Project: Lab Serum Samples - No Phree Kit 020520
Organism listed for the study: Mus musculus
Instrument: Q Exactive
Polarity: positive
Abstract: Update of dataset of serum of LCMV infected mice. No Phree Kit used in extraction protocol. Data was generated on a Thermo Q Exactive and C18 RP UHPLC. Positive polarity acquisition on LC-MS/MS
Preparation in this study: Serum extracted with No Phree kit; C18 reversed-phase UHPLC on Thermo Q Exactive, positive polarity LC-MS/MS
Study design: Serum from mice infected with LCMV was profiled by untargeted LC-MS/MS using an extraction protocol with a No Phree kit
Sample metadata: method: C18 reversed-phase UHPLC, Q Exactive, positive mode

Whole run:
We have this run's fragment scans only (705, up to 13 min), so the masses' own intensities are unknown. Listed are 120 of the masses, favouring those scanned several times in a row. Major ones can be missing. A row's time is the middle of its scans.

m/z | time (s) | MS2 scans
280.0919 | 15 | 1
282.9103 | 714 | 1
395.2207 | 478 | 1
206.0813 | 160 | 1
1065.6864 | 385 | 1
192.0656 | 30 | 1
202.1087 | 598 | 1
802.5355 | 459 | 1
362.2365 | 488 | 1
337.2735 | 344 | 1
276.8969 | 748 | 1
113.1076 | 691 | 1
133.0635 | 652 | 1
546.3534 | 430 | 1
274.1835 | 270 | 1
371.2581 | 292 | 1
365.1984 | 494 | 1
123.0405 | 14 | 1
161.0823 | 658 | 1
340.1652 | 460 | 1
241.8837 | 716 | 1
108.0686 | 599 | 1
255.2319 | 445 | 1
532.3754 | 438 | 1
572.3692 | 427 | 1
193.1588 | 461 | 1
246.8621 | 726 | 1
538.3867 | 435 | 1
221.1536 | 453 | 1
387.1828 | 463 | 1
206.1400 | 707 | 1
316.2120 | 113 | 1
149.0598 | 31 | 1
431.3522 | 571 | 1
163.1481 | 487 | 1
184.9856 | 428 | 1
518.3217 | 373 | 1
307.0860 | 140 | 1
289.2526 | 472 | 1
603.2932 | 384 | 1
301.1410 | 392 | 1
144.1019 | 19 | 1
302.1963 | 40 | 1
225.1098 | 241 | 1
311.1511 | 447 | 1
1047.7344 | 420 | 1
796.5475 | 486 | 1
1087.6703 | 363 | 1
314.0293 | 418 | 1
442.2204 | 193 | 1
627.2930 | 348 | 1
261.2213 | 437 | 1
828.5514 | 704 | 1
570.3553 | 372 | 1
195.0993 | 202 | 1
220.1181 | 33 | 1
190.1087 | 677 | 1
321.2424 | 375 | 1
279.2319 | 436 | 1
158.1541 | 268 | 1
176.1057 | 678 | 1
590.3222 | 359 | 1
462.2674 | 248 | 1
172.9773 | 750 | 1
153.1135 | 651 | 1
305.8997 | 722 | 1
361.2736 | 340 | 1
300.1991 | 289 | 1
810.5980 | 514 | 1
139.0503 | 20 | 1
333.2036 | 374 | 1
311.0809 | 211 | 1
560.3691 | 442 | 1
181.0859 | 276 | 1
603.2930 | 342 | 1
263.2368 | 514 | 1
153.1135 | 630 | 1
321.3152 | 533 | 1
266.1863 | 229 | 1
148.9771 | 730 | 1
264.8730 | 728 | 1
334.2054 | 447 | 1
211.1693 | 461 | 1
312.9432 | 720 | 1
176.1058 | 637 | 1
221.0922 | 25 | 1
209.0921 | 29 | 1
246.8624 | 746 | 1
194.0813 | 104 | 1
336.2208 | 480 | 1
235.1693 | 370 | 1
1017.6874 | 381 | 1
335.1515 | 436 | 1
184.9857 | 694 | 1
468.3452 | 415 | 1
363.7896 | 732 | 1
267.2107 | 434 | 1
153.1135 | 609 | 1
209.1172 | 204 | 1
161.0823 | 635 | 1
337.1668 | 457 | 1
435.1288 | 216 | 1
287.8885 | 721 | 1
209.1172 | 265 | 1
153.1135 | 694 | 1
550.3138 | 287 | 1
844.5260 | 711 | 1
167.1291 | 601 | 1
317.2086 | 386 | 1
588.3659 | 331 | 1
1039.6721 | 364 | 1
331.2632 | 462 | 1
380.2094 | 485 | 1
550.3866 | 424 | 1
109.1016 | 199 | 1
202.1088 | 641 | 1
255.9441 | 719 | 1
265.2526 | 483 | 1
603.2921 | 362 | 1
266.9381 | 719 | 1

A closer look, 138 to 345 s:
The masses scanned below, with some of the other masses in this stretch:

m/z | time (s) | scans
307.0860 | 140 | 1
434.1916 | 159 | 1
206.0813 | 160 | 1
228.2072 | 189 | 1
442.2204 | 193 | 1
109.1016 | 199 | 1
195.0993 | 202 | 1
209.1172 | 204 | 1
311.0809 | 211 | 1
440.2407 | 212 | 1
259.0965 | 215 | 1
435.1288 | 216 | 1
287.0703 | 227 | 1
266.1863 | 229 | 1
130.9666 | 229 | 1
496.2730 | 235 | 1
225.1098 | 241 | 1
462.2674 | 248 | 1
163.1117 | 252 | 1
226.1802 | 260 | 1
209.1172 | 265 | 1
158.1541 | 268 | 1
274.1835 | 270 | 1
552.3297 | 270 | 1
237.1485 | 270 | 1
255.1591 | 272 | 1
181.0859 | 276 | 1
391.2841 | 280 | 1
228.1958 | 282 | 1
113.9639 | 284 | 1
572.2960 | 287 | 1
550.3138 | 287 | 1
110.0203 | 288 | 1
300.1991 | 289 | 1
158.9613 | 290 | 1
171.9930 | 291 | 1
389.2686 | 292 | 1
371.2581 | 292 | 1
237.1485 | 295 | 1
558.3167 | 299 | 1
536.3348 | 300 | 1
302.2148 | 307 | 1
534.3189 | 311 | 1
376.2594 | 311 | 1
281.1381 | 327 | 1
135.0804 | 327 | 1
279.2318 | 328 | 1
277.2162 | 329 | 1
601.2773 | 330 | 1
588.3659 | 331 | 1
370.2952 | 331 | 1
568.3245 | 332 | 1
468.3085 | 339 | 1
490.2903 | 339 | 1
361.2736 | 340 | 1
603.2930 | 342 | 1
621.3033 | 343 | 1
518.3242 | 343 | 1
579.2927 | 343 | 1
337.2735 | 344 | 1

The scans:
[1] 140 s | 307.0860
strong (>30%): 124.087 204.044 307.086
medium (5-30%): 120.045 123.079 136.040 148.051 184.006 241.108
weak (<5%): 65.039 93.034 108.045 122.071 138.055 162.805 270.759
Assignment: [M+H]+ of C13H14N4O3S, probably Cc1cc(C)nc(NS(=O)(=O)c2ccc(NC=O)cc2)n1. (p = 0.73). Likely class: Benzene and substituted derivatives.
Ranked candidates for C13H14N4O3S [M+H]+:
Cc1cc(C)nc(NS(=O)(=O)c2ccc(NC=O)cc2)n1, p=73%
other, p=27%
Fragment ions:
65.039 C5H5+
93.034 C6H5O+
108.045 C6H6NO+
120.045 C7H6NO+ (piece *c1ccc(NC=O)cc1)
122.071 C6H8N3+ (piece *Nc1nc(C)cc(C)n1)
123.079 C6H9N3+•
124.087 C6H10N3+ (piece *Nc1nc(C)cc(C)n1)
136.040 C7H6NO2+
148.051 C7H6N3O+
184.006 C7H6NO3S+ (piece *S(=O)(=O)c1ccc(NC=O)cc1)
204.044 C6H10N3O3S+
241.108 C13H13N4O+ (H2O2S lost)
307.086 C13H15N4O3S+ precursor

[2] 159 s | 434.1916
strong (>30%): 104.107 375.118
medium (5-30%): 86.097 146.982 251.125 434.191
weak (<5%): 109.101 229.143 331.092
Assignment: A weak lead: LPC 9:1;O, C17H34NO8P, [M+Na]+. (p = 0.51).
Fragment ions:
86.097 C5H12N+
104.107 C5H14NO+
109.101 C8H13+
146.982 C2H5NaO4P+
251.125 C12H20NaO4+
375.118 C14H25NaO8P+ (C3H9N lost)
434.191 C17H34NNaO8P+ precursor

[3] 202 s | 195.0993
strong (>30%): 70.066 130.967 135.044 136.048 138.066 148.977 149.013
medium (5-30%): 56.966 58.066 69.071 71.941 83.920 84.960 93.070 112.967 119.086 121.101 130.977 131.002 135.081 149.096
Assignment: Fragments with one fitting formula: 138.066 C6H8N3O+.

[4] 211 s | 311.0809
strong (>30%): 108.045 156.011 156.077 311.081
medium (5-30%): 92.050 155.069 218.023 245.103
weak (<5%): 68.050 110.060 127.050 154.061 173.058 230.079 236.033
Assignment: [M+H]+ of C12H14N4O4S, probably Sulfadimethoxine, COc1cc(NS(=O)(=O)c2ccc(N)cc2)nc(OC)n1. (p = 0.79). Likely class: Benzene and substituted derivatives.
Ranked candidates for C12H14N4O4S [M+H]+:
Sulfadimethoxine, COc1cc(NS(=O)(=O)c2ccc(N)cc2)nc(OC)n1, p=79%
sulphamoprine, COc1cc(OC)nc(NS(=O)(=O)c2ccc(N)cc2)n1, p=9%
Sulfadoxine, COc1ncnc(NS(=O)(=O)c2ccc(N)cc2)c1OC, p=5%
other, p=7%
Fragment ions:
68.050 C4H6N+
92.050 C6H6N+ (piece *c1ccc(N)cc1)
108.045 C6H6NO+
154.061 C6H8N3O2+ (piece *Nc1cc(OC)nc(OC)n1)
156.011 C6H6NO2S+ (piece *S(=O)(=O)c1ccc(N)cc1)
156.077 C6H10N3O2+ (piece *Nc1cc(OC)nc(OC)n1)
218.023 C6H8N3O4S+ (piece *S(=O)(=O)Nc1cc(OC)nc(OC)n1)
245.103 C12H13N4O2+ (H2O2S lost)
311.081 C12H15N4O4S+ precursor

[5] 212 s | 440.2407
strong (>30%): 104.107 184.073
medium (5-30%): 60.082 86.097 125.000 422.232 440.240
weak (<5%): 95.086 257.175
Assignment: A weak lead: PC 11:0, C19H38NO8P, [M+H]+. (p = 0.95).
Fragment ions:
60.082 C3H10N+
86.097 C5H12N+
104.107 C5H14NO+
125.000 C2H6O4P+
184.073 C5H15NO4P+
422.232 C19H37NO7P+ (H2O lost)
440.240 C19H39NO8P+ precursor

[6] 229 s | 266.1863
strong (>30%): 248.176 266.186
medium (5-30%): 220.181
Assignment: Ion C14H24N3O2+, likely [M+H]+ of C14H23N3O2; structure open. (p = 0.88).
Fragment ions:
220.181 C13H22N3+ (CH2O2 lost)
248.176 C14H22N3O+ (H2O lost)
266.186 C14H24N3O2+ precursor

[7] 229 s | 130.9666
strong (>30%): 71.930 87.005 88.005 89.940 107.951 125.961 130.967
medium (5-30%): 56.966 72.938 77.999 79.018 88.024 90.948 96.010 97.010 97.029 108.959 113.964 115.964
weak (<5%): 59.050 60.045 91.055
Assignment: Likely iron adduct ion: FeC2H5NO2+. (p = 0.97)

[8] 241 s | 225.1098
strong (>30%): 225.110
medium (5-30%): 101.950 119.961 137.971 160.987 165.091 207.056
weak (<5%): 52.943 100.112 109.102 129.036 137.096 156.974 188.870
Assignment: Fragments with one fitting formula: 109.102 C8H13+.

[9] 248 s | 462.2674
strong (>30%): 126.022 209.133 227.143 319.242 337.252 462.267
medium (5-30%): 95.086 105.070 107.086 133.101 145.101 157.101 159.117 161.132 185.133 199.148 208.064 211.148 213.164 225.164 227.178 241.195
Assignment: Ion formula probably C26H40NO4S+. (p = 0.64).
Fragment ions:
95.086 C7H11+
105.070 C8H9+
107.086 C8H11+
126.022 C2H8NO3S+
133.101 C10H13+
145.101 C11H13+
157.101 C12H13+
159.117 C12H15+
161.132 C12H17+
185.133 C14H17+
199.148 C15H19+
208.064 C7H14NO4S+
209.133 C16H17+
213.164 C16H21+
225.164 C17H21+
227.143 C16H19O+
462.267 C26H40NO4S+ precursor

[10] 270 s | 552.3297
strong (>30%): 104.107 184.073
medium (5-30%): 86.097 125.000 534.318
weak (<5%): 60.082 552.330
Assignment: A weak lead: LPC 18:2;O2, C26H50NO9P, [M+H]+. (p = 0.91).
Fragment ions:
60.082 C3H10N+
86.097 C5H12N+
104.107 C5H14NO+
125.000 C2H6O4P+
184.073 C5H15NO4P+
552.330 C26H51NO9P+ precursor

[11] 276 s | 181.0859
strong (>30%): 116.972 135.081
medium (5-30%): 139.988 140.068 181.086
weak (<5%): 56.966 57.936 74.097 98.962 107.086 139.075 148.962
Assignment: Ion C10H13O3+, likely [M+H]+ of C10H12O3; structure open. (p = 0.84).
Fragment ions:
135.081 C9H11O+ (CH2O2 lost)
181.086 C10H13O3+ precursor

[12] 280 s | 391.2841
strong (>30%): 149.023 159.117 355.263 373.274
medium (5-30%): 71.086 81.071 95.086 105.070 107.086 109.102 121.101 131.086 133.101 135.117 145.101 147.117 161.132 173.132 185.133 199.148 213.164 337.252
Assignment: Ion C24H39O4+, likely [M+H]+ of C24H38O4; structure open. (p = 0.80). Likely class: Steroids and steroid derivatives.
Ranked candidates for C24H38O4 [M+H]+:
CC(CCC(=O)O)C1CCC2C3CC(=O)C4CC(O)CCC4(C)C3CCC12C, p=9%
3beta,7beta-Dihydroxychol-5-en-24-oic Acid, CC(CCC(=O)O)C1CCC2C3C(O)C=C4CC(O)CCC4(C)C3CCC12C, p=5%
other, p=86%
Fragment ions:
71.086 C5H11+
81.071 C6H9+
95.086 C7H11+
105.070 C8H9+
107.086 C8H11+
109.102 C8H13+
121.101 C9H13+
131.086 C10H11+
133.101 C10H13+
135.117 C10H15+
145.101 C11H13+
147.117 C11H15+
149.023 C8H5O3+
159.117 C12H15+
161.132 C12H17+
173.132 C13H17+
185.133 C14H17+
199.148 C15H19+
213.164 C16H21+

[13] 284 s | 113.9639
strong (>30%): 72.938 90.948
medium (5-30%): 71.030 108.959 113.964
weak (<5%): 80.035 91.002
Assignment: Likely iron adduct ion: FeC2H4NO+. (p = 0.97)

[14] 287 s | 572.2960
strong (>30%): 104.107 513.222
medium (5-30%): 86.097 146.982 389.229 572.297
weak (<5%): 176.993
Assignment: Ion formula probably C26H48NNaO9P+. (p = 0.56).
Fragment ions:
86.097 C5H12N+
104.107 C5H14NO+
146.982 C2H5NaO4P+
572.297 C26H48NNaO9P+ precursor

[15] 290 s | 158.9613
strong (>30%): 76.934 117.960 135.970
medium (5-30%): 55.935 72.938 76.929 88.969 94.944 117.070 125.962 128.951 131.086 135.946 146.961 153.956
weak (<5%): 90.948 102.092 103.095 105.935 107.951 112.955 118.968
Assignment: Reads as salt cluster ion. (p = 0.80)

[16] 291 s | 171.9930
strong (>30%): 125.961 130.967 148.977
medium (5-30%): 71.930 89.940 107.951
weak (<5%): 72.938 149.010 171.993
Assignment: Reads as inorganic or metal-containing ion. (p = 0.80)

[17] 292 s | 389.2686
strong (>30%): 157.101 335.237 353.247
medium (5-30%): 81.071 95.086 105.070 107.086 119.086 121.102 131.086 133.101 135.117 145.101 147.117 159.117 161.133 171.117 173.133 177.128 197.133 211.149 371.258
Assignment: Composition C24H37O4+; not identified further. (p = 1.00). Likely class: Steroids and steroid derivatives.
Fragment ions:
81.071 C6H9+
95.086 C7H11+
105.070 C8H9+
107.086 C8H11+
119.086 C9H11+
121.102 C9H13+
131.086 C10H11+
133.101 C10H13+
135.117 C10H15+
145.101 C11H13+
147.117 C11H15+
157.101 C12H13+
159.117 C12H15+
161.133 C12H17+
171.117 C13H15+
173.133 C13H17+
177.128 C12H17O+
197.133 C15H17+
211.149 C16H19+

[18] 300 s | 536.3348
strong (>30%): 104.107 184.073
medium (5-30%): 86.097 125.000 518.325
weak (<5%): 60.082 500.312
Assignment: A weak lead: LPC 18:2;O, C26H50NO8P, [M+H]+. (p = 0.95).
Fragment ions:
60.082 C3H10N+
86.097 C5H12N+
104.107 C5H14NO+
125.000 C2H6O4P+
184.073 C5H15NO4P+
518.325 C26H49NO7P+ (H2O lost)

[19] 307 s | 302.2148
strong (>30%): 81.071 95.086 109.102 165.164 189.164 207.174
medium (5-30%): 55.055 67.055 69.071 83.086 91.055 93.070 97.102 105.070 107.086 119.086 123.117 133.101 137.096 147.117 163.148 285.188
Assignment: Ion formula probably C16H32NO2S+. (p = 0.81).
Fragment ions:
55.055 C4H7+
67.055 C5H7+
69.071 C5H9+
81.071 C6H9+
83.086 C6H11+
91.055 C7H7+
93.070 C7H9+
95.086 C7H11+
97.102 C7H13+
105.070 C8H9+
107.086 C8H11+
109.102 C8H13+
119.086 C9H11+
123.117 C9H15+
133.101 C10H13+
137.096 C9H13O+
147.117 C11H15+
163.148 C12H19+
165.164 C12H21+
189.164 C14H21+
207.174 C14H23O+

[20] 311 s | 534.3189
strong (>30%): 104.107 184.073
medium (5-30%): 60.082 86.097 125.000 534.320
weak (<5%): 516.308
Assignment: Probably PC 18:2, C26H48NO8P, as [M+H]+. (p = 0.88).
Fragment ions:
60.082 C3H10N+
86.097 C5H12N+
104.107 C5H14NO+
125.000 C2H6O4P+
184.073 C5H15NO4P+
534.320 C26H49NO8P+ precursor

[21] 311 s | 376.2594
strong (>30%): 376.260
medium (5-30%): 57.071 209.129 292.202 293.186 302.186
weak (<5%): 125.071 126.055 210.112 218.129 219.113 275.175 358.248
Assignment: Composition C21H34N3O3+; not identified further.

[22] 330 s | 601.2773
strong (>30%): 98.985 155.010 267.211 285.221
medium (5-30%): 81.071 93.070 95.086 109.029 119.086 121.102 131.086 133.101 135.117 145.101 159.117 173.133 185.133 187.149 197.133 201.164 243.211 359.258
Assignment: Ion formula probably C29H46O11P+. (p = 0.68).
Fragment ions:
81.071 C6H9+
93.070 C7H9+
95.086 C7H11+
98.985 H4O4P+
109.029 C6H5O2+
119.086 C9H11+
121.102 C9H13+
131.086 C10H11+
133.101 C10H13+
135.117 C10H15+
145.101 C11H13+
155.010 C3H8O5P+
159.117 C12H15+
173.133 C13H17+
185.133 C14H17+
187.149 C14H19+
197.133 C15H17+
201.164 C15H21+
243.211 C18H27+
267.211 C20H27+
285.221 C20H29O+

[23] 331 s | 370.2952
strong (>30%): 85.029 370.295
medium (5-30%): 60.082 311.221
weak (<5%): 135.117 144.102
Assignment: Ion C21H40NO4+, likely [M]+ of C21H40NO4; structure open. (p = 0.89). Likely class: Fatty Acyls.
Fragment ions:
60.082 C3H10N+
85.029 C4H5O2+
370.295 C21H40NO4+ precursor

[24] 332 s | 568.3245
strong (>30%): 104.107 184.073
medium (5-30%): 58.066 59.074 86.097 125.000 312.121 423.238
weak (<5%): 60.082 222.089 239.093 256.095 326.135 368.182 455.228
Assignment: A weak lead: PC 18:1;O2, C26H50NO10P, [M+H]+. (p = 0.66).
Fragment ions:
58.066 C3H8N+
60.082 C3H10N+
86.097 C5H12N+
104.107 C5H14NO+
125.000 C2H6O4P+
184.073 C5H15NO4P+
312.121 C11H23NO7P+

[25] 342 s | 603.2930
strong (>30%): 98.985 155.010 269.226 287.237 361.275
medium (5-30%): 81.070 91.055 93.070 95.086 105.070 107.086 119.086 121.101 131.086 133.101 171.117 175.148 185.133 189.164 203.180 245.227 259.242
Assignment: Ion formula probably C29H48O11P+. (p = 0.69).
Fragment ions:
81.070 C6H9+
91.055 C7H7+
93.070 C7H9+
95.086 C7H11+
98.985 H4O4P+
105.070 C8H9+
107.086 C8H11+
119.086 C9H11+
121.101 C9H13+
131.086 C10H11+
133.101 C10H13+
155.010 C3H8O5P+
171.117 C13H15+
175.148 C13H19+
185.133 C14H17+
189.164 C14H21+
203.180 C15H23+
245.227 C18H29+
259.242 C19H31+
269.226 C20H29+
287.237 C20H31O+
361.275 C23H37O3+

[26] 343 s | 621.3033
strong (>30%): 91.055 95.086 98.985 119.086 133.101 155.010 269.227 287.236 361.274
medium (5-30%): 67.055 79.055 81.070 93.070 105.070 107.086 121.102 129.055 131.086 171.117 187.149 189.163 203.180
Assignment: A weak lead: LPI 20:4, C29H49O12P, [M+H]+. (p = 0.64).
Fragment ions:
67.055 C5H7+
79.055 C6H7+
81.070 C6H9+
91.055 C7H7+
93.070 C7H9+
95.086 C7H11+
98.985 H4O4P+
105.070 C8H9+
107.086 C8H11+
119.086 C9H11+
121.102 C9H13+
129.055 C6H9O3+
131.086 C10H11+
133.101 C10H13+
155.010 C3H8O5P+
171.117 C13H15+
187.149 C14H19+
203.180 C15H23+
269.227 C20H29+
361.274 C23H37O3+

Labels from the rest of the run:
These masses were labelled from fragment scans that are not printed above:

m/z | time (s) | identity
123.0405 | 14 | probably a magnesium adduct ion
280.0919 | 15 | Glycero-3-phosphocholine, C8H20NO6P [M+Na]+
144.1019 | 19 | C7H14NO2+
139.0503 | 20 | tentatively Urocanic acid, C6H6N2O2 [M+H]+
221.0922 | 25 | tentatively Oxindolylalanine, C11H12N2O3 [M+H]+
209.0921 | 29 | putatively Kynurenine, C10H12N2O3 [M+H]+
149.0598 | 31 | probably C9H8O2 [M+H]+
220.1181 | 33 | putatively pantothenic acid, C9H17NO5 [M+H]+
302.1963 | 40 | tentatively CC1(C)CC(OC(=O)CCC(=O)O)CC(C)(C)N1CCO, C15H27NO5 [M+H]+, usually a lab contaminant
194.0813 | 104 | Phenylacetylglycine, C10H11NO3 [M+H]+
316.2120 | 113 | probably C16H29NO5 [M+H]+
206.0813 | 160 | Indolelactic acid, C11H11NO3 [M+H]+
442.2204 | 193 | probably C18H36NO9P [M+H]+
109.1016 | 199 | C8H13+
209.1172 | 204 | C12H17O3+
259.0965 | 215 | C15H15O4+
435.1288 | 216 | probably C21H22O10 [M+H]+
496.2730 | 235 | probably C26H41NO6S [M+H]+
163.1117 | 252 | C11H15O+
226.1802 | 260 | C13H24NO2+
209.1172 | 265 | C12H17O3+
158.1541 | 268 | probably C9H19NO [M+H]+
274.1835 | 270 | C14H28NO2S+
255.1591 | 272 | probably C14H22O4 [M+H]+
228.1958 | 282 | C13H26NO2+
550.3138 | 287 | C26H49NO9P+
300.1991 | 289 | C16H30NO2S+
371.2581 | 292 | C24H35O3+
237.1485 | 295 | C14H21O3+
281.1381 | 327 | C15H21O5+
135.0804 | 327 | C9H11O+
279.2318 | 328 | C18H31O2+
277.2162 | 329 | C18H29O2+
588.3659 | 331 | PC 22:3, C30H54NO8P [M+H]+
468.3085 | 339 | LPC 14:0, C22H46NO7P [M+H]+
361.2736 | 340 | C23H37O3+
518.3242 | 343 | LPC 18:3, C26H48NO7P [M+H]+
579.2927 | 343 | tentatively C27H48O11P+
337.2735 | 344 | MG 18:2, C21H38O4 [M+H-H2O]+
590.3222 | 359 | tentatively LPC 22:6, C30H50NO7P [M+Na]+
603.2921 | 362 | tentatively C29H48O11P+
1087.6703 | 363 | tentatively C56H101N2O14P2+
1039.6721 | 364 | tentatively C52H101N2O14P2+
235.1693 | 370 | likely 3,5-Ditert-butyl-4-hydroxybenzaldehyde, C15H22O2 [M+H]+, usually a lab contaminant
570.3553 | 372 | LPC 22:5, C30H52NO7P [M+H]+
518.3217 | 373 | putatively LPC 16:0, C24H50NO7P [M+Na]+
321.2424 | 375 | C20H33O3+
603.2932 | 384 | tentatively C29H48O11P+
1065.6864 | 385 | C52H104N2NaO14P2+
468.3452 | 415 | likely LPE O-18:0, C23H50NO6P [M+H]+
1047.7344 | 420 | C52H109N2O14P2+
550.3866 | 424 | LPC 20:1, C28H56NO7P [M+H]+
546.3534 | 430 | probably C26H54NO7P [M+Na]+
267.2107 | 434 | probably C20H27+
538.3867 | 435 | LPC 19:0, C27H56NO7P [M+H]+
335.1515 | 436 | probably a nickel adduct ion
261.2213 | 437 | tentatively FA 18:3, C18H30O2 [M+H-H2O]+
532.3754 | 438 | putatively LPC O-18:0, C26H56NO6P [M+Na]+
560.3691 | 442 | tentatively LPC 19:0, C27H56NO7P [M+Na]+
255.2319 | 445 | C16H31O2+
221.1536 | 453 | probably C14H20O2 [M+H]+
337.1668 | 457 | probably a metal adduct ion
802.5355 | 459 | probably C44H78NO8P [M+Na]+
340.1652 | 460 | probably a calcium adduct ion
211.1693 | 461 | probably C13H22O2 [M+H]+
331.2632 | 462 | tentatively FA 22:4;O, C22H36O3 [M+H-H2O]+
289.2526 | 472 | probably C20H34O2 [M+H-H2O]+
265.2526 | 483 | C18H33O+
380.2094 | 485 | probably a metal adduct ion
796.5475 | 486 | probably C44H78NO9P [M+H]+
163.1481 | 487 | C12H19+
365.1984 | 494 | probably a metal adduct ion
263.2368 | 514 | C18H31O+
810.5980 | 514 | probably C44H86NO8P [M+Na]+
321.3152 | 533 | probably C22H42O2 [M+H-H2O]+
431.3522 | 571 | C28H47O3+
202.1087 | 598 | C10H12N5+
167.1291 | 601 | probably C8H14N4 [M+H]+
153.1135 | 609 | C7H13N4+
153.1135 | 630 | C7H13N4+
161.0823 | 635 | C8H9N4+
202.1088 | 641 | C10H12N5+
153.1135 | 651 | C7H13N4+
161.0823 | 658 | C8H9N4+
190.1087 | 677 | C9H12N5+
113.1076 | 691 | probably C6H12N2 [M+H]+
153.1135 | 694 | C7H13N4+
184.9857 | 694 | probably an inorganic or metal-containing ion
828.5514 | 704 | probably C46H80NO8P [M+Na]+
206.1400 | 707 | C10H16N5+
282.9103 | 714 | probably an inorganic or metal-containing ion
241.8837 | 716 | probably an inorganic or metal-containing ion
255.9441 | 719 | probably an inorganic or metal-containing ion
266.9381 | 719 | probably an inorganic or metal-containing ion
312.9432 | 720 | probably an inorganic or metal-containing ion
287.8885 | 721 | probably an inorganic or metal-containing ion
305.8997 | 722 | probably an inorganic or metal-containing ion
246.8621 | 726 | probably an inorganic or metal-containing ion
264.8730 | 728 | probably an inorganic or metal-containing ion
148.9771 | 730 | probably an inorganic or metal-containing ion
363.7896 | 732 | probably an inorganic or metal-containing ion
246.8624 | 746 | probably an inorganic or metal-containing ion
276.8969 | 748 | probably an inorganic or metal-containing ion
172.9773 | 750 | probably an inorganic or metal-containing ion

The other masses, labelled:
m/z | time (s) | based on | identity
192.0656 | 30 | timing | probably [M+H-NH3]+ of the molecule that gives 209.0921 (putatively Kynurenine)
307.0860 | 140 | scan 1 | likely Cc1cc(C)nc(NS(=O)(=O)c2ccc(NC=O)cc2)n1, C13H14N4O3S [M+H]+
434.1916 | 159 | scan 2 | tentatively LPC 9:1;O, C17H34NO8P [M+Na]+
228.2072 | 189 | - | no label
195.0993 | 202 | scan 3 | no label
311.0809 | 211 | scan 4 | likely Sulfadimethoxine, C12H14N4O4S [M+H]+, often an added standard
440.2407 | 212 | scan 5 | tentatively PC 11:0, C19H38NO8P [M+H]+
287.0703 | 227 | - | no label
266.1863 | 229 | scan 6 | probably C14H23N3O2 [M+H]+
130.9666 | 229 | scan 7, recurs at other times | probably an iron adduct ion (perhaps background, or a peak's tail)
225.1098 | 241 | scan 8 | no label
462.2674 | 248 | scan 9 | tentatively C26H40NO4S+
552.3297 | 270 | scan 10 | tentatively LPC 18:2;O2, C26H50NO9P [M+H]+
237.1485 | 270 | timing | probably [M+H-H2O]+ of the molecule that gives 255.1591 (C14H22O4)
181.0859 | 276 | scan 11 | probably C10H12O3 [M+H]+
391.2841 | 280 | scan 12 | probably C24H38O4 [M+H]+
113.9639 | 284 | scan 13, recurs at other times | probably an iron adduct ion (perhaps background, or a peak's tail)
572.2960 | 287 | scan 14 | tentatively C26H48NNaO9P+
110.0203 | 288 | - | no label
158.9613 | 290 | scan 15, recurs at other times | probably a salt cluster ion (perhaps background, or a peak's tail)
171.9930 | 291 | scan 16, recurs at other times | probably an inorganic or metal-containing ion (perhaps background, or a peak's tail)
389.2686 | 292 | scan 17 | C24H37O4+
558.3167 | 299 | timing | probably [M+Na]+ of the molecule that gives 536.3348 (tentatively LPC 18:2;O)
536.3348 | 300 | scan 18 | tentatively LPC 18:2;O, C26H50NO8P [M+H]+
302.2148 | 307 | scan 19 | tentatively C16H32NO2S+
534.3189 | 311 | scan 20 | likely PC 18:2, C26H48NO8P [M+H]+
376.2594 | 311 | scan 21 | probably C21H34N3O3+
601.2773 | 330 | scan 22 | tentatively C29H46O11P+
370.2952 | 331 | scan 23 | probably C21H40NO4 [M]+
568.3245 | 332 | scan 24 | tentatively PC 18:1;O2, C26H50NO10P [M+H]+
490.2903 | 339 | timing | probably [M+Na]+ of the molecule that gives 468.3085 (LPC 14:0)
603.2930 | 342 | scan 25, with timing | probably [M+H-H2O]+ of the molecule that gives 621.3033 (tentatively LPI 20:4)
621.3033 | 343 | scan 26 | tentatively LPI 20:4, C29H49O12P [M+H]+
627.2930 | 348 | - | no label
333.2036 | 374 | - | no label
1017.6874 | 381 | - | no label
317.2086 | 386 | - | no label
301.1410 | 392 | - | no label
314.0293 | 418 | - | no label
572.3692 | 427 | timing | probably [M+Na]+ of the molecule that gives 550.3866 (LPC 20:1)
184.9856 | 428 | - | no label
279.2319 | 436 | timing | probably [M+H]+ of the molecule that gives 261.2213 (tentatively FA 18:3)
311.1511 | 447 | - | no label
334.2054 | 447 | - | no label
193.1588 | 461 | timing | probably [M+H-H2O]+ of the molecule that gives 211.1693 (C13H22O2)
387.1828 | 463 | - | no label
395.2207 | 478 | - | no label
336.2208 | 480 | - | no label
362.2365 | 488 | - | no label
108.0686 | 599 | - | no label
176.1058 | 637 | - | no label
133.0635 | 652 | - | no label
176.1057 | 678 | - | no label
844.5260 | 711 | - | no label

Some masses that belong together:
- At 29 s, 2 masses probably come from one molecule, putatively Kynurenine (C10H12N2O3): 209.0921 [M+H]+ and 192.0656 [M+H-NH3]+.
- At 272 s, 2 masses probably come from one molecule, C14H22O4: 255.1591 [M+H]+ and 237.1485 [M+H-H2O]+.
- At 300 s, 2 masses probably come from one molecule, tentatively LPC 18:2;O (C26H50NO8P): 536.3348 [M+H]+ and 558.3167 [M+Na]+.
- At 339 s, 2 masses probably come from one molecule, LPC 14:0 (C22H46NO7P): 468.3085 [M+H]+ and 490.2903 [M+Na]+.
- At 343 s, 2 masses probably come from one molecule, tentatively LPI 20:4 (C29H49O12P): 621.3033 [M+H]+ and 603.2930 [M+H-H2O]+.
- At 424 s, 2 masses probably come from one molecule, LPC 20:1 (C28H56NO7P): 550.3866 [M+H]+ and 572.3692 [M+Na]+.
- At 437 s, 2 masses probably come from one molecule, tentatively FA 18:3 (C18H30O2): 261.2213 [M+H-H2O]+ and 279.2319 [M+H]+.
- At 461 s, 2 masses probably come from one molecule, C13H22O2: 211.1693 [M+H]+ and 193.1588 [M+H-H2O]+.